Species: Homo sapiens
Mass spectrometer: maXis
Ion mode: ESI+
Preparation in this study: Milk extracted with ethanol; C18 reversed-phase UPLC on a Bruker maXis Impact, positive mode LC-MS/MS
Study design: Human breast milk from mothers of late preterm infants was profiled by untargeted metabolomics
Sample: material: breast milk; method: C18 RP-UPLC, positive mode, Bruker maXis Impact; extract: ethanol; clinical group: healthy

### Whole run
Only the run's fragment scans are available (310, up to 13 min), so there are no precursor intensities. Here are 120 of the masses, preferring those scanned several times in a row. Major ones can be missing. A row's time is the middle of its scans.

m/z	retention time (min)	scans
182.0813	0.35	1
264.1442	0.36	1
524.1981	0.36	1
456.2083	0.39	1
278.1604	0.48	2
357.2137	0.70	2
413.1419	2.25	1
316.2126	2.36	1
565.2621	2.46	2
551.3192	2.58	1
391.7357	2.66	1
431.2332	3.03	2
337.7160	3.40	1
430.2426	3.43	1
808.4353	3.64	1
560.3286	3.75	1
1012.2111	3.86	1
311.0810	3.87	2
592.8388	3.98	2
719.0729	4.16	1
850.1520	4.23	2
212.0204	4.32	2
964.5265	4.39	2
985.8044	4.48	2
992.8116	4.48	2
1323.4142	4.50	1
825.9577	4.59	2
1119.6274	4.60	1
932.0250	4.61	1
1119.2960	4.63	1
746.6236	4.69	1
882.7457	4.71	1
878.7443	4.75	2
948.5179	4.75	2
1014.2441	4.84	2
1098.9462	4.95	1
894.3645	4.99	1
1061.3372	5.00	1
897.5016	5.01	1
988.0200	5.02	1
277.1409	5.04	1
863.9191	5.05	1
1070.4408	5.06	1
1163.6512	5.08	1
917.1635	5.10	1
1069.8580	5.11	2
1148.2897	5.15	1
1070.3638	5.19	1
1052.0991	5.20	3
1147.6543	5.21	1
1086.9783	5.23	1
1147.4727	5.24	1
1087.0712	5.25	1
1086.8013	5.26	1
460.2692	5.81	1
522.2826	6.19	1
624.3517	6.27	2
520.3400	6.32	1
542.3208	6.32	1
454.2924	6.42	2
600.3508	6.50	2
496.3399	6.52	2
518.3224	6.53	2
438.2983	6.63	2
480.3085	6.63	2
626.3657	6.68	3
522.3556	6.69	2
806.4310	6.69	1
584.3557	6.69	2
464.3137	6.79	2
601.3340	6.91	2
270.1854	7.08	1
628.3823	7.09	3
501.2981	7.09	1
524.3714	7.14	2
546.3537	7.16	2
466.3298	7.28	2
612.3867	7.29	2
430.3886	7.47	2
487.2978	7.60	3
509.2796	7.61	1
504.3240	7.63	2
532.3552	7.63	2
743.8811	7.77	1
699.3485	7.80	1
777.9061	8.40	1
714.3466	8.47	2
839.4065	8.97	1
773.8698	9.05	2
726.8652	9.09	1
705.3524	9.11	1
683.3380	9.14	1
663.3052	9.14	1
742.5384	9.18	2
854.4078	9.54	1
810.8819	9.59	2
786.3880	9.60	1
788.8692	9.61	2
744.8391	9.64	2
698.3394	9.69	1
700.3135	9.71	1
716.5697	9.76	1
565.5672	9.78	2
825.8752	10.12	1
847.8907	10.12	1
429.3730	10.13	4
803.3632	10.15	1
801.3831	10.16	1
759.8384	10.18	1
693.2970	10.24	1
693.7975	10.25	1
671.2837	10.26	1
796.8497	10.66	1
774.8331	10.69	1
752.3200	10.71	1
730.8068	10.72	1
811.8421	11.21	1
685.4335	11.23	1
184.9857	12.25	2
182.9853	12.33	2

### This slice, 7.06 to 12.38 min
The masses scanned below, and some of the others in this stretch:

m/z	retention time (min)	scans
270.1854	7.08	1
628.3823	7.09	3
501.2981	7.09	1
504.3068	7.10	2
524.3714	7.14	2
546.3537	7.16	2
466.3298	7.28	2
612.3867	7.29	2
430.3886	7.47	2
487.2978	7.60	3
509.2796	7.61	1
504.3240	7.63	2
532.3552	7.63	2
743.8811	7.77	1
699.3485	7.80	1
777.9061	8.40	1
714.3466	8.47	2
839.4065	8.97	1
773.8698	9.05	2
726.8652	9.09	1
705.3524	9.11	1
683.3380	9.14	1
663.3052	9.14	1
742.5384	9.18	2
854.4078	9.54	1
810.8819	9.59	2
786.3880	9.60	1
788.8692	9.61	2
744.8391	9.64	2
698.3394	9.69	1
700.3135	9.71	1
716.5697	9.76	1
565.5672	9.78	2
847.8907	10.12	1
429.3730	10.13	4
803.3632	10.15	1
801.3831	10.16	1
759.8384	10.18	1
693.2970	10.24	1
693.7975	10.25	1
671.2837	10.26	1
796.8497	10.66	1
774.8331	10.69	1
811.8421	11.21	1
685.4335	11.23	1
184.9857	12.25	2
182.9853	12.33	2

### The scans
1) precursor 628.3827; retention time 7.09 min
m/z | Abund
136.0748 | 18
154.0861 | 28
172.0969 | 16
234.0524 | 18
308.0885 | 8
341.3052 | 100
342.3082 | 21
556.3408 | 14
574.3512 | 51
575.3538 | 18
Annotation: Mass differences fit 3 H2O to 574.3512. Small ions: 172.0969 C8H14NO3+, 154.0861 C8H12NO2+.

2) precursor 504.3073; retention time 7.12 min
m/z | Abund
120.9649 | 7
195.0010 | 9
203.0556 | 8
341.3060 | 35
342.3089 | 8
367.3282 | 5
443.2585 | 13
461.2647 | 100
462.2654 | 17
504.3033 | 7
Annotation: Lipid LPE 18:0 (C23H48NO7P, [M+Na]+), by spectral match. (lysophosphatidylethanolamine)

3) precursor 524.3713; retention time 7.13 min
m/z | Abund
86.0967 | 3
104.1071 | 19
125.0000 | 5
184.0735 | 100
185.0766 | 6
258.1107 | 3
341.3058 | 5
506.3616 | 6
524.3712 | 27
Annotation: lysophosphatidylcholine; LPC 18:0; C26H54NO7P; [M+H]+.

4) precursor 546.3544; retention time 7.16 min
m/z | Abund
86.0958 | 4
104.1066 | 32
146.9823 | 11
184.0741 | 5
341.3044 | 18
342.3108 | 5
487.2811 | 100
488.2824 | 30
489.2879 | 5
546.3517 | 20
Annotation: Appears at about the same time as scan 3, and together they fit one molecule, C26H54NO7P, as [M+H]+ there and [M+Na]+ here. Peaks explained: 341.3044 C21H41O3+, 146.9823 C2H5NaO4P+, 104.1066 C5H14NO+. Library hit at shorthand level: LPC 18:0 | C26H54NO7P | [M+Na]+. Belongs to lysophosphatidylcholine.

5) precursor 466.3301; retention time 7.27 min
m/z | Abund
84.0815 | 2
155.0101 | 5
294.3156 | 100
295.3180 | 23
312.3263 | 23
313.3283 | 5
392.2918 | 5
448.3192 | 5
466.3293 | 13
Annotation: C23H49NO6P+; most likely C23H48NO6P as [M+H]+. No structure assigned. Likely class: Glycerophospholipids.
Possible structures for C23H48NO6P [M+H]+ (probability):
CCCCCCCCC=CCCCCCCCCNCCOP(=O)(O)OCC(O)CO (in silico) 0.09
not listed 0.91

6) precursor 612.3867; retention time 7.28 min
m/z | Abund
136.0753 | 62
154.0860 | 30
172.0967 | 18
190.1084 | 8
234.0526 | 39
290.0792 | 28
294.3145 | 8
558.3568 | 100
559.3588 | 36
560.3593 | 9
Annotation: Small ions: 172.0967 C8H14NO3+, 154.0860 C8H12NO2+, 136.0753 C8H10NO+. Commonly read as 136.0753 (tyrosine immonium), though other structures fit.

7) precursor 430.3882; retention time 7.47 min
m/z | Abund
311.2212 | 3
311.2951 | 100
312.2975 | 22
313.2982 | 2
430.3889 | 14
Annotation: [M]+ of C25H52NO4; a weak lead is bis(2-hydroxyethyl)-methyl-(2-octadecanoyloxyethyl)azanium, CCCCCCCCCCCCCCCCCC(=O)OCC[N+](C)(CCO)CCO or something close to it.

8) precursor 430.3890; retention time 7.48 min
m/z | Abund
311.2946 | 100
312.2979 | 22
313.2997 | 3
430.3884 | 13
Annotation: [M]+ of C25H52NO4; a weak lead is bis(2-hydroxyethyl)-methyl-(2-octadecanoyloxyethyl)azanium, CCCCCCCCCCCCCCCCCC(=O)OCC[N+](C)(CCO)CCO or something close to it.

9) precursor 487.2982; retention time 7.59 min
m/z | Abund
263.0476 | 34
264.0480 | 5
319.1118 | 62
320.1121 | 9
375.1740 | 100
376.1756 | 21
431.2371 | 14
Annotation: Best ion formula, uncertain: C29H44O4P+. A better scan would help confirm this.

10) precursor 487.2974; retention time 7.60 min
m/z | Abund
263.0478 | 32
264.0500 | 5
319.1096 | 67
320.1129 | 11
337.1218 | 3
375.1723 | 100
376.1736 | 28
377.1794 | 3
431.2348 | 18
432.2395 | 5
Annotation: Mass differences fit C4H8 to 431.2348. Peaks explained: 431.2348 C25H36O4P+, 375.1723 C21H28O4P+, 319.1096 C17H20O4P+. [M+H]+ of C29H43O4P; best candidate, uncertain: CC(C)(C)c1cc2c(c(C(C)(C)C)c1)OP(=O)(O)Oc1c(cc(C(C)(C)C)cc1C(C)(C)C)C2. Likely class: Organic phosphoric acids and derivatives.
Possible structures for C29H43O4P [M+H]+ (probability):
CC(C)(C)c1cc2c(c(C(C)(C)C)c1)OP(=O)(O)Oc1c(cc(C(C)(C)C)cc1C(C)(C)C)C2 0.53
CC(C)(C)c1ccc2c(C(C)(C)C)c1Cc1c(C(C)(C)C)ccc(c1C(C)(C)C)OP(=O)(O)O2 0.04
COP1(=O)Oc2c(cc(C(C)(C)C)cc2C(C)(C)C)-c2cc(C(C)(C)C)cc(C(C)(C)C)c2O1 0.04
CC(C)(C)c1cc2c(c(C(C)(C)C)c1)Cc1c(cc(C(C)(C)C)cc1C(C)(C)C)OP(=O)(O)O2 0.04
not listed 0.35

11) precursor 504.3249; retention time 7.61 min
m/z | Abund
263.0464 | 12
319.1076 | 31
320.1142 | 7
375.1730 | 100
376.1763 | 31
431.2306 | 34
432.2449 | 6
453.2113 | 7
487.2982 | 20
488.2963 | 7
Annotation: Elutes with scan 10, and together they fit one molecule, C29H43O4P, as [M+H]+ there and [M+NH4]+ here. That would make the ion C29H47NO4P+.

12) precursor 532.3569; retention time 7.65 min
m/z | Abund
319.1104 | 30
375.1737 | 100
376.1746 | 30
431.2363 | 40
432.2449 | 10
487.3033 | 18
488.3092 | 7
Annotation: Candidate ion formulas, none certain: C30H50N3O3S+ 0.26.

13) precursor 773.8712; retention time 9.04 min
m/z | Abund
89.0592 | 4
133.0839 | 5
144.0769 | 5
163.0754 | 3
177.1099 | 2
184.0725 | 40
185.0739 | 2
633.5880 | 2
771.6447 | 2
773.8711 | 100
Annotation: Small ions: 144.0769 C5H10N3O2+, 89.0592 C4H9O2+.

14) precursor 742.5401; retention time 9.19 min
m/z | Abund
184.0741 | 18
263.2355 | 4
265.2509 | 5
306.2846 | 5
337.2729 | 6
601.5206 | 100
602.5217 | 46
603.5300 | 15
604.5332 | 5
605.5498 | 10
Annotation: Mass differences fit C2H8NO4P to 601.5206. Composition C41H77NO8P+; not identified further. A better scan would help confirm this.

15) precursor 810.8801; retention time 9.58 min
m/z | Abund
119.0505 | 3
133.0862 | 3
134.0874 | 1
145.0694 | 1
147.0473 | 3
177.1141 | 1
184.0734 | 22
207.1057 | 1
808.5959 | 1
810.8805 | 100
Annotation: Small ions: 133.0862 C6H13O3+.

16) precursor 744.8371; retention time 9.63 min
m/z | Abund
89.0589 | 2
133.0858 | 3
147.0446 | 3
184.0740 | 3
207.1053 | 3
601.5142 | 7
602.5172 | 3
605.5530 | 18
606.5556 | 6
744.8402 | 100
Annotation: Small ions: 133.0858 C6H13O3+. Commonly read as 133.0858 (polyethylene glycol unit), though other structures fit.

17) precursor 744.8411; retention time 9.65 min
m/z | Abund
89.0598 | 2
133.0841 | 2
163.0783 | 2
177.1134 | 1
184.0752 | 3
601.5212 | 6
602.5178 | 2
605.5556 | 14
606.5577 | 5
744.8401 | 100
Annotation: Small ions: 89.0598 C4H9O2+.

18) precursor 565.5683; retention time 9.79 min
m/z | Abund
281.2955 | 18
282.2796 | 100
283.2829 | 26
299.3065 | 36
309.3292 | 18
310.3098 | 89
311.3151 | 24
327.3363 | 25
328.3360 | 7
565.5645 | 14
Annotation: Likely N-[2-(hexadecanoylamino)ethyl]octadecanamide, CCCCCCCCCCCCCCCCCC(=O)NCCNC(=O)CCCCCCCCCCCCCCC or a close isomer (C36H72N2O2, [M+H]+). Likely class: Fatty Acyls.

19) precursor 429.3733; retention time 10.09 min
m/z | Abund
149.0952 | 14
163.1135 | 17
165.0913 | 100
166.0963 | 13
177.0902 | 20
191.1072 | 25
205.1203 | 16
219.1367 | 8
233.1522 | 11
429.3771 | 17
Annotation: Fragment formulas: 191.1072 C12H15O2+, 177.0902 C11H13O2+, 165.0913 C10H13O2+, 149.0952 C10H13O+. C29H49O2+; most likely C29H48O2 as [M+H]+. No structure assigned. Likely class: Prenol lipids.

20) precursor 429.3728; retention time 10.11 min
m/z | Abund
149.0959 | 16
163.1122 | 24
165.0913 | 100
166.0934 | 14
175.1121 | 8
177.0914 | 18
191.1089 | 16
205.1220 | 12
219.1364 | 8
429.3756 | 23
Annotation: Best ion formula, uncertain: C29H49O2+.

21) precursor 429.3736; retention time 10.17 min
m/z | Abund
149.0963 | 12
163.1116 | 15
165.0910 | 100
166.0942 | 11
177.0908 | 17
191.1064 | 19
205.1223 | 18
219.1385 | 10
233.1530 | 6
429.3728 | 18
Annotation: Assigned ions: 205.1223 C13H17O2+, 191.1064 C12H15O2+, 165.0910 C10H13O2+. Composition C29H49O2+; not identified further. Likely class: Prenol lipids.

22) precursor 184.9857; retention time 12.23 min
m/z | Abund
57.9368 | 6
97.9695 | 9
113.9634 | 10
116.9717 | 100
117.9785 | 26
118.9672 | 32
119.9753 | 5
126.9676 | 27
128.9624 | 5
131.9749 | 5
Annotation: Likely inorganic or metal-containing ion.

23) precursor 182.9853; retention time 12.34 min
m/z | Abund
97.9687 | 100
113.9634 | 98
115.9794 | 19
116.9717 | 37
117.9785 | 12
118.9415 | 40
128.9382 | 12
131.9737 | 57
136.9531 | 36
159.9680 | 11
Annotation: Likely inorganic or metal-containing ion.

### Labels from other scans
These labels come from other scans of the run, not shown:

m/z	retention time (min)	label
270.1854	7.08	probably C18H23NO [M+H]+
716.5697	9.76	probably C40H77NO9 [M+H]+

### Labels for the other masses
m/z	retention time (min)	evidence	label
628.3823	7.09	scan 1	not assigned
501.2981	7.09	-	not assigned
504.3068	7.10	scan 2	putatively LPE 18:0, C23H48NO7P [M+Na]+
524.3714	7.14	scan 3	LPC 18:0, C26H54NO7P [M+H]+
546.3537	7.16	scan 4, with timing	probably [M+Na]+ of the molecule that gives 524.3714 (LPC 18:0)
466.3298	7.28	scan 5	probably C23H48NO6P [M+H]+
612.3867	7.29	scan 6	not assigned
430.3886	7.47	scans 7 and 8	tentatively bis(2-hydroxyethyl)-methyl-(2-octadecanoyloxyethyl)azanium or an isomer, C25H52NO4 [M]+, usually a lab contaminant
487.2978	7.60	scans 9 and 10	tentatively CC(C)(C)c1cc2c(c(C(C)(C)C)c1)OP(=O)(O)Oc1c(cc(C(C)(C)C)cc1C(C)(C)C)C2, C29H43O4P [M+H]+, usually a lab contaminant
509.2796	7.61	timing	probably [M+Na]+ of the molecule that gives 487.2978 (C29H43O4P), usually a lab contaminant
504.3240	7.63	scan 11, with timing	probably [M+NH4]+ of the molecule that gives 487.2978 (C29H43O4P), usually a lab contaminant
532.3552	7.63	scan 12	not assigned
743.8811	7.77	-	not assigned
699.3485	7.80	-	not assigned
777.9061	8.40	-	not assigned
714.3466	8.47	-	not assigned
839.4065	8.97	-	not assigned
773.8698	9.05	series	probably a PEG-type polymer or detergent, in a series 44.026 Da apart in neutral mass
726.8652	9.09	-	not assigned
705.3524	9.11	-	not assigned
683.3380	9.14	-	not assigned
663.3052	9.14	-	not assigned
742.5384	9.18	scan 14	probably C41H77NO8P+
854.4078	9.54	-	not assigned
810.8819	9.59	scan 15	not assigned
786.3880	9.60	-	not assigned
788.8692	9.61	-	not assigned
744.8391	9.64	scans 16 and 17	not assigned
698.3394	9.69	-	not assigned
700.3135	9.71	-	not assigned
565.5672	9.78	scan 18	likely N-[2-(hexadecanoylamino)ethyl]octadecanamide or an isomer, C36H72N2O2 [M+H]+, usually a lab contaminant
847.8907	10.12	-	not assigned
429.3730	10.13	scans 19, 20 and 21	probably C29H48O2 [M+H]+
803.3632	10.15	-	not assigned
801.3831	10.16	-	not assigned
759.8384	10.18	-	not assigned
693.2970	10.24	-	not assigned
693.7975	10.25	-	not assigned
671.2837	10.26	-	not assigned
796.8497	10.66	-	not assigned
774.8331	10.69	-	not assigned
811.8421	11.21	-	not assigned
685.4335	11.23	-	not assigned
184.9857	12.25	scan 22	probably an inorganic or metal-containing ion
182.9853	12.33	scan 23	probably an inorganic or metal-containing ion

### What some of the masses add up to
- At 7.14 min, 2 masses probably come from one molecule, LPC 18:0 (C26H54NO7P): 524.3714 [M+H]+ and 546.3537 [M+Na]+.
- At 7.60 min, 3 masses probably come from one molecule, tentatively CC(C)(C)c1cc2c(c(C(C)(C)C)c1)OP(=O)(O)Oc1c(cc(C(C)(C)C)cc1C(C)(C)C)C2 (C29H43O4P), usually a lab contaminant: 487.2978 [M+H]+, 509.2796 [M+Na]+ and 504.3240 [M+NH4]+.